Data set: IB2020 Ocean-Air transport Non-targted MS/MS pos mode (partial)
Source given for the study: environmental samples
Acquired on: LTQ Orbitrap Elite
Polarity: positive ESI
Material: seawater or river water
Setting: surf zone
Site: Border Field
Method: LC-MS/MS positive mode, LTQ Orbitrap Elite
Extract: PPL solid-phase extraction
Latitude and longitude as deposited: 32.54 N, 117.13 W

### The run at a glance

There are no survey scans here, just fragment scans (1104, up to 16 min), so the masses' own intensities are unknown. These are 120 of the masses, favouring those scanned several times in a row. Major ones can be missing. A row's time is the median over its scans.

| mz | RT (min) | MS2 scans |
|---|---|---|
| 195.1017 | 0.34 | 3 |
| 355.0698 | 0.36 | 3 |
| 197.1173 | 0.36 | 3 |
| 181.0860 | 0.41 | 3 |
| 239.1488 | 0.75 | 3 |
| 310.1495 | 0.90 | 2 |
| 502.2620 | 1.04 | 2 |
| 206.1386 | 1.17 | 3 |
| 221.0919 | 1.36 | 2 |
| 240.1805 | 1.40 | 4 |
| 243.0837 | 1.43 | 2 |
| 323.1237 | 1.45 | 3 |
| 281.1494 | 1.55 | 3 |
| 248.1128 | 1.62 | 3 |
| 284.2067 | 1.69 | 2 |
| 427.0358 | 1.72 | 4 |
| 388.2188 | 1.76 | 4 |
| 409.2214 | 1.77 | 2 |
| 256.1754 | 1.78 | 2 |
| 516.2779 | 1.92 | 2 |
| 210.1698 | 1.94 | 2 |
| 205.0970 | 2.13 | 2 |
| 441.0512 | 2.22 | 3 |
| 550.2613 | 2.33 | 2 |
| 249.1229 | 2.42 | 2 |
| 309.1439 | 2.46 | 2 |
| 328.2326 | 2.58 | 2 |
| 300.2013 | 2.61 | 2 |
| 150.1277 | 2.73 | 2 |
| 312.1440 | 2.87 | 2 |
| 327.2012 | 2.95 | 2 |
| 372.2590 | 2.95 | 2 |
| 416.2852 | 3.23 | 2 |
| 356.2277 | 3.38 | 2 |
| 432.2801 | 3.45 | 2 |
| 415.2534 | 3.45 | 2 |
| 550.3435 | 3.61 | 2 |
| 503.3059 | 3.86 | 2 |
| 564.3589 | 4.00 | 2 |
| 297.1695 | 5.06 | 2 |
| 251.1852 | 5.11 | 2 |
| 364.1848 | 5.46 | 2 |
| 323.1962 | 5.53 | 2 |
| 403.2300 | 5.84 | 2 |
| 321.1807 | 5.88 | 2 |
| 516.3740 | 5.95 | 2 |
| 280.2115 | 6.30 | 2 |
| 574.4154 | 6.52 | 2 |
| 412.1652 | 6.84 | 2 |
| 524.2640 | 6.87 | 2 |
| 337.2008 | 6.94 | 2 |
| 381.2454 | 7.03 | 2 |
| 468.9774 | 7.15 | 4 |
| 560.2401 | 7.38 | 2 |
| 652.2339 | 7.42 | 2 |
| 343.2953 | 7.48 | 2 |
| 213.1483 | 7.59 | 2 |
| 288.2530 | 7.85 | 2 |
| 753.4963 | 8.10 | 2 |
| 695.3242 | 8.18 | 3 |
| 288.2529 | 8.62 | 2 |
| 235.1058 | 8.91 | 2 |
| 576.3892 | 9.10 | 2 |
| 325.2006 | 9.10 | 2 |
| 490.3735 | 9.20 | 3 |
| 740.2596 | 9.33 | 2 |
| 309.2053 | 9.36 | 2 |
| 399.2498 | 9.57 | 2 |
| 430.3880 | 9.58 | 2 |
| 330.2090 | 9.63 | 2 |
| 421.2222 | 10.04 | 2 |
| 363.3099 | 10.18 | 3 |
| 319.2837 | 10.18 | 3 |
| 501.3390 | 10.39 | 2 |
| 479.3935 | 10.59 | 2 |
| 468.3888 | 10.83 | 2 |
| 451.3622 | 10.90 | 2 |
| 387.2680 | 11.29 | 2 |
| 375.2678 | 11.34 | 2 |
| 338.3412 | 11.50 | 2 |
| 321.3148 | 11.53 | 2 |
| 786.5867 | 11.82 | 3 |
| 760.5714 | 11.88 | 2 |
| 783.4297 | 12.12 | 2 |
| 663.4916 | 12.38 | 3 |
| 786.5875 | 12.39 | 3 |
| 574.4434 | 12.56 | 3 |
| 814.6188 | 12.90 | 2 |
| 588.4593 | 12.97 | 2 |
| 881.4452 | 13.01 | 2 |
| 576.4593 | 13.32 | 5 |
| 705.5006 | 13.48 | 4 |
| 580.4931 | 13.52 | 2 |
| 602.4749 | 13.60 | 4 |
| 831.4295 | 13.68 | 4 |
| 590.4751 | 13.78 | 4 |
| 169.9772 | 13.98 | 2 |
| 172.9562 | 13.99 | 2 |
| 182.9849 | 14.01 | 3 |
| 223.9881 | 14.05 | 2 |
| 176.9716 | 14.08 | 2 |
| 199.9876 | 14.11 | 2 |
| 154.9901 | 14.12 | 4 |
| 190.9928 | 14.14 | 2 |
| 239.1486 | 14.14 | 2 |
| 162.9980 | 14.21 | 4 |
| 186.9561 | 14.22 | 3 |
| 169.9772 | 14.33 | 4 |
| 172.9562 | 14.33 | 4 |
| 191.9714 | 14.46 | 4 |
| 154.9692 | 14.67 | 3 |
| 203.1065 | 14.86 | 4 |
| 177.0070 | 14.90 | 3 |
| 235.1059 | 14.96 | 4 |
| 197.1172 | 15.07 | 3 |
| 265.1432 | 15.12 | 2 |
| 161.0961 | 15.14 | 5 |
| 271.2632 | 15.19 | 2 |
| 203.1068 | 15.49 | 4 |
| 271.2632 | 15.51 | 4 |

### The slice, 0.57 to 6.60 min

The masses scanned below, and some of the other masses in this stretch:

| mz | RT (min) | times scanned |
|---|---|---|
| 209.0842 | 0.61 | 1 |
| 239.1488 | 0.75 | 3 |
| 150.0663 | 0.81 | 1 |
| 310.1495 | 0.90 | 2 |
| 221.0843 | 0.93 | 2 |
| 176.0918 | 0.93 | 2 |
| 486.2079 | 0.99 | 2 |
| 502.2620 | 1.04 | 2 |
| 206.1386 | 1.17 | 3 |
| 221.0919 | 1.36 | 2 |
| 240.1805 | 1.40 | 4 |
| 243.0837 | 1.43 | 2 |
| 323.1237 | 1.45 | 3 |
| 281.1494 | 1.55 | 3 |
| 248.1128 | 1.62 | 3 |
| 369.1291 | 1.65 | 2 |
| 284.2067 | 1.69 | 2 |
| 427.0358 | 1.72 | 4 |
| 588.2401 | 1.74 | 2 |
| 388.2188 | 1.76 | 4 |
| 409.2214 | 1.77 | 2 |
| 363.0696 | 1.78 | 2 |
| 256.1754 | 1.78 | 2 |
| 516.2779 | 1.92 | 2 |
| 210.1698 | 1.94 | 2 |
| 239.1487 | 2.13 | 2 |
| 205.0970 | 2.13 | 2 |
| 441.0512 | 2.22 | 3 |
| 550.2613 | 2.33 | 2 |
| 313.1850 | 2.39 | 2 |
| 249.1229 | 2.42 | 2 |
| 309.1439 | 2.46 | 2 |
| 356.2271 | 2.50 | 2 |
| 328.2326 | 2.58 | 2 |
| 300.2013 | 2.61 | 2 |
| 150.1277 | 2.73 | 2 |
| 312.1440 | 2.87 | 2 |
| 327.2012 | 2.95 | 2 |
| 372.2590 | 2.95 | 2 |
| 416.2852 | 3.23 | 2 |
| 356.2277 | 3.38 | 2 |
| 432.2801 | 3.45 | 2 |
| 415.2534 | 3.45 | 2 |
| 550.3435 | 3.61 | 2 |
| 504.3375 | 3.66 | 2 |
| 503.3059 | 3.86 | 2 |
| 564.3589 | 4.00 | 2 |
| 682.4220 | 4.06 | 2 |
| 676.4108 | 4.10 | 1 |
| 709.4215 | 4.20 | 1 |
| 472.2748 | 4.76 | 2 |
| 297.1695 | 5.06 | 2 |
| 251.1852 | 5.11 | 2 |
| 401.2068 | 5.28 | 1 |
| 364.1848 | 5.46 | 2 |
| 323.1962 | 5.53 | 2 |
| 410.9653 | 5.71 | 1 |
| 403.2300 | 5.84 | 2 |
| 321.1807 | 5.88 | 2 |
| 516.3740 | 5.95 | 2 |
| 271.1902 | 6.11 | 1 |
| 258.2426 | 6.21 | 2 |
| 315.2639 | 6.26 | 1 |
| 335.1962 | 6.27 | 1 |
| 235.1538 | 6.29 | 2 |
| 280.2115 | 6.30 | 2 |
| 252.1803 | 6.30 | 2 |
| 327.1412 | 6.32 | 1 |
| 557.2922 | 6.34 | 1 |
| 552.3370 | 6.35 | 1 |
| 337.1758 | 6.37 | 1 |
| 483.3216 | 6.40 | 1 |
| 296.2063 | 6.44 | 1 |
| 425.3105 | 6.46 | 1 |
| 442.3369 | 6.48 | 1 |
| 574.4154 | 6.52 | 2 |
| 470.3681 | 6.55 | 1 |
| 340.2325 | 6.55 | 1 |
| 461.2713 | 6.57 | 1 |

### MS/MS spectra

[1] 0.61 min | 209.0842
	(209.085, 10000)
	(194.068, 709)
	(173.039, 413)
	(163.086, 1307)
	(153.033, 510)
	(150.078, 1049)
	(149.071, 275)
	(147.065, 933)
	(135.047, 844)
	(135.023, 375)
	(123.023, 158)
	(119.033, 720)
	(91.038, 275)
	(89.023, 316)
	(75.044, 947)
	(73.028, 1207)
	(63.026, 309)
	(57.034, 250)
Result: Losses from the precursor: C6H10O4 to 63.026. Fragments with one fitting formula: 147.065 C6H11O4+, 119.033 C4H7O4+, 91.038 C3H7O3+, 89.023 C3H5O3+, 75.044 C3H7O2+, 73.028 C3H5O2+, 57.034 C3H5O+.

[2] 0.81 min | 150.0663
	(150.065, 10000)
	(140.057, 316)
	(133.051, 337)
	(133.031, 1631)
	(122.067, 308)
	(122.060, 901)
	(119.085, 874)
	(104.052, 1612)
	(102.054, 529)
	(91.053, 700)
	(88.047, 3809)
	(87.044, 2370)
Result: Fragments with one fitting formula: 122.060 C7H8NO+, 91.053 C7H7+, 87.044 C4H7O2+. Possible markers: 91.053 (benzyl or tropylium).

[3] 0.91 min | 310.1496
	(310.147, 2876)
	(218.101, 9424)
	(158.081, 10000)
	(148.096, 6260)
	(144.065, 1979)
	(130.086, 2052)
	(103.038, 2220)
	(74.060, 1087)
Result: C12H24NO8+; most likely C12H23NO8 as [M+H]+. No structure assigned.
Peak formulas, by exact mass:
  310.147 precursor
  218.101 C9H16NO5+ loss of C3H8O3
  158.081 C7H12NO3+
  148.096 C6H14NO3+
  144.065 C6H10NO3+
  130.086 C6H12NO2+
  103.038 C4H7O3+
  74.060 C3H8NO+
Ranked candidates for C12H23NO8 [M+H]+:
  COC1OC(CC2(CO)NCC(O)C2O)C(O)C(O)C1O, p=0.07
  COC1OC(CN2CC(O)C(O)C2CO)C(O)C(O)C1O, p=0.05
  other, p=0.88

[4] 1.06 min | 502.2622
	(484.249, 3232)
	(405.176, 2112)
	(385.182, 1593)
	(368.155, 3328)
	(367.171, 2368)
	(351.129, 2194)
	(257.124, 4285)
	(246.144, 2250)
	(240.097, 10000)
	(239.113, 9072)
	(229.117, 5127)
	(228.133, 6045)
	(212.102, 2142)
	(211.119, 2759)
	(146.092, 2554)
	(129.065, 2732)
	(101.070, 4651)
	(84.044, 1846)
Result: C20H36N7O8+; most likely C20H35N7O8 as [M+H]+. No structure assigned.
Peak formulas, by exact mass:
  484.249 C20H34N7O7+ loss of H2O
  405.176 C19H25N4O6+
  368.155 C15H22N5O6+
  367.171 C15H23N6O5+
  257.124 C10H17N4O4+
  239.113 C10H15N4O3+
  229.117 C10H17N2O4+
  228.133 C10H18N3O3+
  212.102 C9H14N3O3+
  211.119 C9H15N4O2+
  146.092 C5H12N3O2+
  129.065 C5H9N2O2+
  101.070 C4H9N2O+
  84.044 C4H6NO+
Ranked candidates for C20H35N7O8 [M+H]+:
  CC(C)C(NC(=O)C(CCC(N)=O)NC(=O)C(CCC(N)=O)NC(=O)C(N)CCC(N)=O)C(=O)O (in silico), p=0.17
  other, p=0.83

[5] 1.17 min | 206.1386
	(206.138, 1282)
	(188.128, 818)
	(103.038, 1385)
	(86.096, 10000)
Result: The ion is C9H20NO4+.
Peak formulas, by exact mass:
  206.138 precursor
  188.128 C9H18NO3+ loss of H2O
  103.038 C4H7O3+
  86.096 C5H12N+

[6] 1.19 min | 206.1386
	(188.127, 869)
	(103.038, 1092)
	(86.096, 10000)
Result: The ion is C9H20NO4+.
Peak formulas, by exact mass:
  188.127 C9H18NO3+ loss of H2O
  103.038 C4H7O3+
  86.096 C5H12N+

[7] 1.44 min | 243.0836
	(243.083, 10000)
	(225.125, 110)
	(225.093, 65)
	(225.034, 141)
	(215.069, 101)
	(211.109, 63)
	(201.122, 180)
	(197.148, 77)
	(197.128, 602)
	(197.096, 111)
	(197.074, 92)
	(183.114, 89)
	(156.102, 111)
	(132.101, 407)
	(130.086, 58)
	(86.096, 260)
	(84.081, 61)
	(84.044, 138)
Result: Fragments with one fitting formula: 84.081 C5H10N+, 84.044 C4H6NO+. Possible markers: 84.044 (glutamate or glutamine fragment).

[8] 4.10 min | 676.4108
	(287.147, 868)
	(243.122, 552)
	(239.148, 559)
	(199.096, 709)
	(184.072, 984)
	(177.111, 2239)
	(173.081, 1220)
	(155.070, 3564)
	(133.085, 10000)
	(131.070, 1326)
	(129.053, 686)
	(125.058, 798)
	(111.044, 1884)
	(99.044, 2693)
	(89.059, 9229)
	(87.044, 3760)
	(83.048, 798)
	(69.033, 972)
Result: Best ion formula, uncertain: C30H62NO15+.
Peak formulas, by exact mass:
  287.147 C14H23O6+
  243.122 C12H19O5+
  239.148 C10H23O6+
  199.096 C10H15O4+
  177.111 C8H17O4+
  173.081 C8H13O4+
  155.070 C8H11O3+
  133.085 C6H13O3+
  131.070 C6H11O3+
  129.053 C6H9O3+
  125.058 C7H9O2+
  111.044 C6H7O2+
  99.044 C5H7O2+
  89.059 C4H9O2+
  87.044 C4H7O2+
  83.048 C5H7O+
  69.033 C4H5O+
Ranked candidates for C30H58O15 [M+NH4]+:
  CCOCCOCCOCCOCCOCCOC1COC2C(OCCOCCOCCOCCOCCOCCO)COC12 (in silico), p=0.12
  other, p=0.88

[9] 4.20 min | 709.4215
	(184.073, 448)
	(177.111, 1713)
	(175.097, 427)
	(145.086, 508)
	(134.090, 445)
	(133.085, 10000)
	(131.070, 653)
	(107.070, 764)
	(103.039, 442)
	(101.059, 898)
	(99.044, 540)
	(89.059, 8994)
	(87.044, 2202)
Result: Best ion formula, uncertain: C31H65O17+. This ion alone may not settle the call.
Peak formulas, by exact mass:
  177.111 C8H17O4+
  145.086 C7H13O3+
  133.085 C6H13O3+
  131.070 C6H11O3+
  107.070 C4H11O3+
  103.039 C4H7O3+
  101.059 C5H9O2+
  99.044 C5H7O2+
  89.059 C4H9O2+
  87.044 C4H7O2+

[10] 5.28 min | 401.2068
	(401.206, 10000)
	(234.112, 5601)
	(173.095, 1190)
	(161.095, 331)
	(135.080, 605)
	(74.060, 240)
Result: C22H29N2O5+; most likely C22H28N2O5 as [M+H]+. No structure assigned.
Peak formulas, by exact mass:
  401.206 precursor
  234.112 C13H16NO3+
  173.095 C12H13O+
  161.095 C11H13O+
  135.080 C9H11O+
  74.060 C3H8NO+
Ranked candidates for C22H28N2O5 [M+H]+:
  CC(Cc1ccc(OCC2CNC(=O)O2)cc1)NCC(O)COc1ccccc1 (in silico), p=0.20
  other, p=0.80

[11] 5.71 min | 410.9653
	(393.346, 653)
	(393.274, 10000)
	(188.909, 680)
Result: Likely inorganic or metal-containing ion. A better scan would help confirm this.

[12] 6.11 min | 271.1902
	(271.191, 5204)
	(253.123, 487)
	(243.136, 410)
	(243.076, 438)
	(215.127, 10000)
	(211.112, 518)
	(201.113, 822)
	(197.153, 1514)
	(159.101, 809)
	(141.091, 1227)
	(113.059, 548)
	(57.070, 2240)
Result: C15H27O4+; most likely C15H26O4 as [M+H]+. No structure assigned.
Peak formulas, by exact mass:
  271.191 precursor
  215.127 C11H19O4+ loss of C4H8
  197.153 C12H21O2+ loss of C3H6O2
  159.101 C8H15O3+
  141.091 C8H13O2+
  113.059 C6H9O2+
  57.070 C4H9+

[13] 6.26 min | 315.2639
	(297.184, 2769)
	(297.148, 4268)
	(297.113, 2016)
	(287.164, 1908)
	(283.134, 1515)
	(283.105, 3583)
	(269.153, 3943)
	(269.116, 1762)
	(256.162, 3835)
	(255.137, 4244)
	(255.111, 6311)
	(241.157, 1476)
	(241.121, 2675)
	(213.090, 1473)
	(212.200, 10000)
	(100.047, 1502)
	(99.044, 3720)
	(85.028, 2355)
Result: Best ion formula, uncertain: C17H35N2O3+. A better scan would help confirm this.

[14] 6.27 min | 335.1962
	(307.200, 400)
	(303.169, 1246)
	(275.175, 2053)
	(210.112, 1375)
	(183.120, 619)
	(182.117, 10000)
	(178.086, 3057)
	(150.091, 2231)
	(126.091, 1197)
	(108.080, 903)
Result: C18H27N2O4+; most likely C18H26N2O4 as [M+H]+. No structure assigned.
Peak formulas, by exact mass:
  307.200 C17H27N2O3+ loss of CO
  303.169 C17H23N2O3+ loss of CH4O
  275.175 C16H23N2O2+ loss of C2H4O2
  210.112 C11H16NO3+
  182.117 C10H16NO2+
  178.086 C10H12NO2+
  150.091 C9H12NO+
  126.091 C7H12NO+
  108.080 C7H10N+

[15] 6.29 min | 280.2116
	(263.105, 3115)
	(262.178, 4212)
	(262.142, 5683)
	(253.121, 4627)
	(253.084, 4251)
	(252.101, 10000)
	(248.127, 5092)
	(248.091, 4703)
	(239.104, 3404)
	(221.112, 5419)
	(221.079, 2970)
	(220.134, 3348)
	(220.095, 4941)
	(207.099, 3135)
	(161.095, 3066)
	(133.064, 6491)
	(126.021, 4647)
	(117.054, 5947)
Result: Best ion formula, uncertain: C13H30NO5+. The call may need more than this one scan.

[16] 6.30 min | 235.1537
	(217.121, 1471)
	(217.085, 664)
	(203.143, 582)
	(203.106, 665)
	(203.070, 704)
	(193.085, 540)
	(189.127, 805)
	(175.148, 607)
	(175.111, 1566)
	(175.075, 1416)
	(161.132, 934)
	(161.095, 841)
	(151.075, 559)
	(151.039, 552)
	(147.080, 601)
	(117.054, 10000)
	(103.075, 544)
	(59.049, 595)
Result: C11H23O5+; most likely C11H22O5 as [M+H]+. No structure assigned.
Peak formulas, by exact mass:
  151.075 C9H11O2+
  147.080 C10H11O+
  117.054 C5H9O3+
  103.075 C5H11O2+
  59.049 C3H7O+

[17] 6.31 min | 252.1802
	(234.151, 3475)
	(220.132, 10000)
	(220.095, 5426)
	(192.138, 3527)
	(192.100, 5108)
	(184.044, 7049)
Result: Best ion formula, uncertain: C11H26NO5+. This ion alone may not settle the call.

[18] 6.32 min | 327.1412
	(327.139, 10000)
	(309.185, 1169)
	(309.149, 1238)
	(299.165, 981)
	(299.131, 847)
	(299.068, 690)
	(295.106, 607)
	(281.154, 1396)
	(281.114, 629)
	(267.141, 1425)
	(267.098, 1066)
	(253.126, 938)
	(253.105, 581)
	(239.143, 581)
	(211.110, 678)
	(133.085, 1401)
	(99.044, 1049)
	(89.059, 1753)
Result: Best ion formula, uncertain: C14H24NaO7+. A better scan would help confirm this.

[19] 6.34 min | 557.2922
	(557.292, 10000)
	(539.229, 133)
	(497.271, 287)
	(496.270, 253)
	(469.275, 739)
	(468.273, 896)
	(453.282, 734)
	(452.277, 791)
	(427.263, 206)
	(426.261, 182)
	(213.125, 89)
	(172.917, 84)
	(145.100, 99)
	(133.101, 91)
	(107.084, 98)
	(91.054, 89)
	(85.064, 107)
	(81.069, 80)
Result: The ion is C26H46NaO11+. This ion alone may not settle the call.
Peak formulas, by exact mass:
  557.292 precursor
  469.275 C23H42NaO8+ loss of C3H4O3
  427.263 C21H40NaO7+
  145.100 C11H13+
  133.101 C10H13+
  107.084 C8H11+
  91.054 C7H7+
  85.064 C5H9O+
  81.069 C6H9+

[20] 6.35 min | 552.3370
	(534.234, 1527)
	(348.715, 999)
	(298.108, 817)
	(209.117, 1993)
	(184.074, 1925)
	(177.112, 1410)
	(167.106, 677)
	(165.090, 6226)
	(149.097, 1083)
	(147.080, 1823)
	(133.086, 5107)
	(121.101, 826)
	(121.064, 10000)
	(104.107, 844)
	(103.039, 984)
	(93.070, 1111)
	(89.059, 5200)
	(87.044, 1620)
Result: [M+NH4]+ of C26H46O11, probably OCCOCCOCCOCCOCCOCCOCCOCCOCCOCCOc1ccccc1.
Peak formulas, by exact mass:
  209.117 C12H17O3+ from *CCOCCOCCOc1ccccc1
  167.106 C10H15O2+ from *CCOCCOc1ccccc1
  165.090 C10H13O2+ from *CCOCCOc1ccccc1
  147.080 C10H11O+
  133.086 C6H13O3+ from *CCOCCOCCO
  121.101 C9H13+
  121.064 C8H9O+ from *CCOc1ccccc1
  103.039 C4H7O3+
  93.070 C7H9+
  89.059 C4H9O2+ from *CCOCCO
  87.044 C4H7O2+
Ranked candidates for C26H46O11 [M+NH4]+:
  OCCOCCOCCOCCOCCOCCOCCOCCOCCOCCOc1ccccc1, p=0.71
  other, p=0.29

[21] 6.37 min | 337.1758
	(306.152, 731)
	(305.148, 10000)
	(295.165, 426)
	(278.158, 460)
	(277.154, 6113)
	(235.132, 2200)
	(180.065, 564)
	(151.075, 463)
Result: Best ion formula, uncertain: C17H25N2O5+.
Peak formulas, by exact mass:
  305.148 C16H21N2O4+ loss of CH4O
  295.165 C15H23N2O4+ loss of C2H2O
  277.154 C15H21N2O3+ loss of C2H4O2
  235.132 C14H19O3+
  180.065 C9H10NO3+
  151.075 C9H11O2+

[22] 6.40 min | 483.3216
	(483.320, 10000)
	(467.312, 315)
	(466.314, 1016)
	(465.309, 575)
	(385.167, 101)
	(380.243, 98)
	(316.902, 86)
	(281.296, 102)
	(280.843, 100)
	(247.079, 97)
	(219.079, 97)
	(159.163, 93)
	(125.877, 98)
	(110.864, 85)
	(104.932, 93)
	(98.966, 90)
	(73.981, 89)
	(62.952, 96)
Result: Best ion formula, uncertain: C29H43N2O4+. A better scan would help confirm this.

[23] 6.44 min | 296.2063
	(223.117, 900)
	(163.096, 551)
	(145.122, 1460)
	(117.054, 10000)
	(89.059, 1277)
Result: [M+NH4]+ of C13H26O6; best candidate, uncertain: methyl 2-[2-[2-(2-butoxyethoxy)ethoxy]ethoxy]acetate, CCCCOCCOCCOCCOCC(=O)OC.
Peak formulas, by exact mass:
  223.117 C9H19O6+ loss of C4H11N
  163.096 C7H15O4+
  145.122 C8H17O2+
  117.054 C5H9O3+
  89.059 C4H9O2+
Ranked candidates for C13H26O6 [M+NH4]+:
  methyl 2-[2-[2-(2-butoxyethoxy)ethoxy]ethoxy]acetate, CCCCOCCOCCOCCOCC(=O)OC, p=0.66
  other, p=0.34

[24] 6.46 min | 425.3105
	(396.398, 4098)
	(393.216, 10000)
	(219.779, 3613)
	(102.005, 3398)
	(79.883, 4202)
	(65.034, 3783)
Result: Best ion formula, uncertain: C21H45O8+. A better scan would help confirm this.

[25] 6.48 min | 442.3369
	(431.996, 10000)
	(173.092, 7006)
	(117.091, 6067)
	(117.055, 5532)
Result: The ion is C21H48NO8+. A better scan would help confirm this.

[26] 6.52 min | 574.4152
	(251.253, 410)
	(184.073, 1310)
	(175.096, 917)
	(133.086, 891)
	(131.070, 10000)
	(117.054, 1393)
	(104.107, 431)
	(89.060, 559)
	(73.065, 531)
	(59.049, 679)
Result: C27H60NO11+; most likely C27H56O11 as [M+NH4]+. No structure assigned. Likely class: Organooxygen compounds.
Peak formulas, by exact mass:
  175.096 C8H15O4+
  133.086 C6H13O3+
  131.070 C6H11O3+
  117.054 C5H9O3+
  89.060 C4H9O2+
  73.065 C4H9O+
  59.049 C3H7O+
Ranked candidates for C27H56O11 [M+NH4]+:
  CCCCCCCOCCOCCOCCOCCOCCOCCOCCOCCOCCOCCO, p=0.18
  CCCCCCOCCOCCOCCOCCOCCOCCOCCOCCOCCOCCOC, p=0.04
  other, p=0.78

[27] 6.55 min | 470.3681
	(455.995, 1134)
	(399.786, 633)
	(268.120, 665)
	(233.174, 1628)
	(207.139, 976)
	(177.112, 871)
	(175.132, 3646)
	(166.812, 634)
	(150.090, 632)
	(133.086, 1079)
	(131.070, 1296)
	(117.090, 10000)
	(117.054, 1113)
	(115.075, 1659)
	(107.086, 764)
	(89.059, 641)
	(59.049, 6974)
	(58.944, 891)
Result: C23H52NO8+; most likely C23H48O8 as [M+NH4]+. No structure assigned. Likely class: Organooxygen compounds.
Peak formulas, by exact mass:
  233.174 C12H25O4+
  177.112 C8H17O4+
  175.132 C9H19O3+
  150.090 C9H12NO+
  133.086 C6H13O3+
  131.070 C6H11O3+
  117.090 C6H13O2+
  117.054 C5H9O3+
  115.075 C6H11O2+
  107.086 C8H11+
  89.059 C4H9O2+
  59.049 C3H7O+
Ranked candidates for C23H48O8 [M+NH4]+:
  CCOCC(C)OCC(C)OCC(C)OCC(C)OCC(C)OCC(C)OCC(C)O, p=0.18
  CCOC(C)COC(C)COC(C)COC(C)COC(C)COC(C)COC(C)CO, p=0.18
  other, p=0.64

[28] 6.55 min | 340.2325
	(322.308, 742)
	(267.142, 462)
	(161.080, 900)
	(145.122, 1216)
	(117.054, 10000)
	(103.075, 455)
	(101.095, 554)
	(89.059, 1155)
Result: [M+NH4]+ of C15H30O7, probably CCCCOCCOCCOCCOCCOCC(=O)OC.
Peak formulas, by exact mass:
  267.142 C11H23O7+ from *OCCOCCOCCOCCOCC(=O)OC
  161.080 C7H13O4+ from *CCOCCOCC(=O)OC
  145.122 C8H17O2+ from *CCOCCOCCCC
  117.054 C5H9O3+ from *CCOCC(=O)OC
  103.075 C5H11O2+
  101.095 C6H13O+ from *CCOCCCC
  89.059 C4H9O2+
Ranked candidates for C15H30O7 [M+NH4]+:
  CCCCOCCOCCOCCOCCOCC(=O)OC, p=0.73
  other, p=0.27

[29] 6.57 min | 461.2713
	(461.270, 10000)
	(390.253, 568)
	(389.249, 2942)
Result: C21H42NaO9+; most likely C21H42O9 as [M+Na]+. No structure assigned. A better scan would help confirm this.
Peak formulas, by exact mass:
  461.270 precursor
  389.249 C18H38NaO7+ loss of C3H4O2
Ranked candidates for C21H42O9 [M+Na]+:
  CCCCCCOCCOCCOCCOCCOCCOCCOCCC(=O)O, p=0.42
  CC(O)COC(C)COC(C)COC(C)COC(C)COC(C)COCCC(=O)O, p=0.06
  other, p=0.52

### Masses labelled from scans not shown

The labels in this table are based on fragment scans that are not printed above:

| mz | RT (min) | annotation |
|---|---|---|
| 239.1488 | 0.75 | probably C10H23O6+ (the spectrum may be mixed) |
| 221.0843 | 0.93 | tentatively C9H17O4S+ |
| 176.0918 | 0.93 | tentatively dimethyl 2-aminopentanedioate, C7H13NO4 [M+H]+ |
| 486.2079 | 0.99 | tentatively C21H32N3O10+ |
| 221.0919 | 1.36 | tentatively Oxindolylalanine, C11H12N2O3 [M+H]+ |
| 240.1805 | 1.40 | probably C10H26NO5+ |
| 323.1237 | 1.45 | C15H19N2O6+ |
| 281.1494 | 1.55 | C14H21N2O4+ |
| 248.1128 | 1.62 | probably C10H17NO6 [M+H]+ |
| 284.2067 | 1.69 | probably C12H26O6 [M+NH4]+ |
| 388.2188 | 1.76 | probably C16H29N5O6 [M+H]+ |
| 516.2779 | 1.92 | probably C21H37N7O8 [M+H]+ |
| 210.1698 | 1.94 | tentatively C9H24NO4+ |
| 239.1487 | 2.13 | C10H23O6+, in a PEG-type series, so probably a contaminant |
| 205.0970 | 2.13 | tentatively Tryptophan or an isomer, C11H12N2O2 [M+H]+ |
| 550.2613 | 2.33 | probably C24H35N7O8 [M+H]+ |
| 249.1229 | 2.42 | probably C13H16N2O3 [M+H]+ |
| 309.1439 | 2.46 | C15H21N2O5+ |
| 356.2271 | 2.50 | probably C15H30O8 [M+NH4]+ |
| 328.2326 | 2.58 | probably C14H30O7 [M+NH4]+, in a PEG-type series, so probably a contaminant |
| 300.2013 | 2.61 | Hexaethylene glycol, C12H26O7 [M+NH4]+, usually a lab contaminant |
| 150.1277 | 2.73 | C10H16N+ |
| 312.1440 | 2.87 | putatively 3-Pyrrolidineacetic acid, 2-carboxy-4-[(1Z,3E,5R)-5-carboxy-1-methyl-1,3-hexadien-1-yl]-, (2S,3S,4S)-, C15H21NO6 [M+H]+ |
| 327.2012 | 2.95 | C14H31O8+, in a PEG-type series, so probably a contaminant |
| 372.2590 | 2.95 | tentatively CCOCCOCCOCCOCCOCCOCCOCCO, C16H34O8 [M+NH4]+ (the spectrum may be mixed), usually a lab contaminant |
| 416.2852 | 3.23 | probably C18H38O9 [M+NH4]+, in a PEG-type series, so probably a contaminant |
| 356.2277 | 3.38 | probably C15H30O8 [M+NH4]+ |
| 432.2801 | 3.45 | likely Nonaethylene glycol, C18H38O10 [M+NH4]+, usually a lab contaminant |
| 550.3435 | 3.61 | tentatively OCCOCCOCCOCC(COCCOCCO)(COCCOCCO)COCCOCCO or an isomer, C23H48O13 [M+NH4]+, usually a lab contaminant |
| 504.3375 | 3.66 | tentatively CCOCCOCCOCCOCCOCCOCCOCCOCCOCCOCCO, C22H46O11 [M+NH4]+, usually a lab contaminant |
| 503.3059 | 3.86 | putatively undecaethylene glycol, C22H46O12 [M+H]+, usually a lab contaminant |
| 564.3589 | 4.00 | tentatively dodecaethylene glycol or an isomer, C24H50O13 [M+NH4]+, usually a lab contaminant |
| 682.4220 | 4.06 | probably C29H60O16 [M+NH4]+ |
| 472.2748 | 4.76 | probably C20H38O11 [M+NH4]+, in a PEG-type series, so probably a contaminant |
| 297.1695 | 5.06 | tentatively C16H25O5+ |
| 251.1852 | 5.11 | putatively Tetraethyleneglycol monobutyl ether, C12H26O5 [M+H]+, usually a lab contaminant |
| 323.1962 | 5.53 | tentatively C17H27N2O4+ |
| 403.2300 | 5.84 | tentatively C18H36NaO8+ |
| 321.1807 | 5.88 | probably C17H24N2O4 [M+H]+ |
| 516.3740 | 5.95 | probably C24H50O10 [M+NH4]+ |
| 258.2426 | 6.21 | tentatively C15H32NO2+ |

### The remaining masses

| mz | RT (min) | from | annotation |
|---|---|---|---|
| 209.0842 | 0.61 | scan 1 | unassigned |
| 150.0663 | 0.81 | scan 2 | unassigned |
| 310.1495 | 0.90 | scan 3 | probably C12H23NO8 [M+H]+ |
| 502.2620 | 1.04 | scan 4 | probably C20H35N7O8 [M+H]+ |
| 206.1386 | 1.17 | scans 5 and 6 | C9H20NO4+ |
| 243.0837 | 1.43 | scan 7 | unassigned |
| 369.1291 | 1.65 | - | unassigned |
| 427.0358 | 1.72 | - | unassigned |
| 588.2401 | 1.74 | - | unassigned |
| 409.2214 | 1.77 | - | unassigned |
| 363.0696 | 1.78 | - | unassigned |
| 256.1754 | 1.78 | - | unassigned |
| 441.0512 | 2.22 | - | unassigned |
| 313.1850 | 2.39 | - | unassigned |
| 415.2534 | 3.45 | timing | probably [M+H]+ of the molecule that gives 432.2801 (likely Nonaethylene glycol), usually a lab contaminant |
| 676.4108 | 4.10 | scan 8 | tentatively C30H62NO15+ |
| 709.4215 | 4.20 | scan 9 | tentatively C31H65O17+ |
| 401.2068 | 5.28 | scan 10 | probably C22H28N2O5 [M+H]+ |
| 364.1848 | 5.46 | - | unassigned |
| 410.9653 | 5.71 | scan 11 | probably an inorganic or metal-containing ion |
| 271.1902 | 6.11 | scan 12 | probably C15H26O4 [M+H]+ |
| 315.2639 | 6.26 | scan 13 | tentatively C17H35N2O3+ |
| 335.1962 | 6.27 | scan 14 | probably C18H26N2O4 [M+H]+ |
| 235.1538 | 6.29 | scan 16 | probably C11H22O5 [M+H]+ |
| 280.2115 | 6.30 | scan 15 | tentatively C13H30NO5+ |
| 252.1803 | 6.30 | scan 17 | tentatively C11H26NO5+ |
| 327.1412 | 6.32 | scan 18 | tentatively C14H24NaO7+ |
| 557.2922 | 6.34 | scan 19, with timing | probably [M+Na]+ of the molecule that gives 552.3370 (likely OCCOCCOCCOCCOCCOCCOCCOCCOCCOCCOc1ccccc1), usually a lab contaminant |
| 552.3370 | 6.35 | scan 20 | likely OCCOCCOCCOCCOCCOCCOCCOCCOCCOCCOc1ccccc1, C26H46O11 [M+NH4]+, usually a lab contaminant |
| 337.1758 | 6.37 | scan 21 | tentatively C17H25N2O5+ |
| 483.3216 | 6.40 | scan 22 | tentatively C29H43N2O4+ |
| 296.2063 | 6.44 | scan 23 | tentatively methyl 2-[2-[2-(2-butoxyethoxy)ethoxy]ethoxy]acetate, C13H26O6 [M+NH4]+, usually a lab contaminant |
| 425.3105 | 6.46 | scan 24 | tentatively C21H45O8+ |
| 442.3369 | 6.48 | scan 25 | probably C21H48NO8+ |
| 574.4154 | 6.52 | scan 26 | probably C27H56O11 [M+NH4]+ |
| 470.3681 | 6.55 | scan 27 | probably C23H48O8 [M+NH4]+ |
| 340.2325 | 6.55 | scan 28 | likely CCCCOCCOCCOCCOCCOCC(=O)OC, C15H30O7 [M+NH4]+, usually a lab contaminant |
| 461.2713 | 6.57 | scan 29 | probably C21H42O9 [M+Na]+ |

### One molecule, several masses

- At 3.45 min, 2 masses probably come from one molecule, likely Nonaethylene glycol (C18H38O10), usually a lab contaminant: 432.2801 [M+NH4]+ and 415.2534 [M+H]+.
- At 6.35 min, 2 masses probably come from one molecule, likely OCCOCCOCCOCCOCCOCCOCCOCCOCCOCCOc1ccccc1 (C26H46O11), usually a lab contaminant: 552.3370 [M+NH4]+ and 557.2922 [M+Na]+.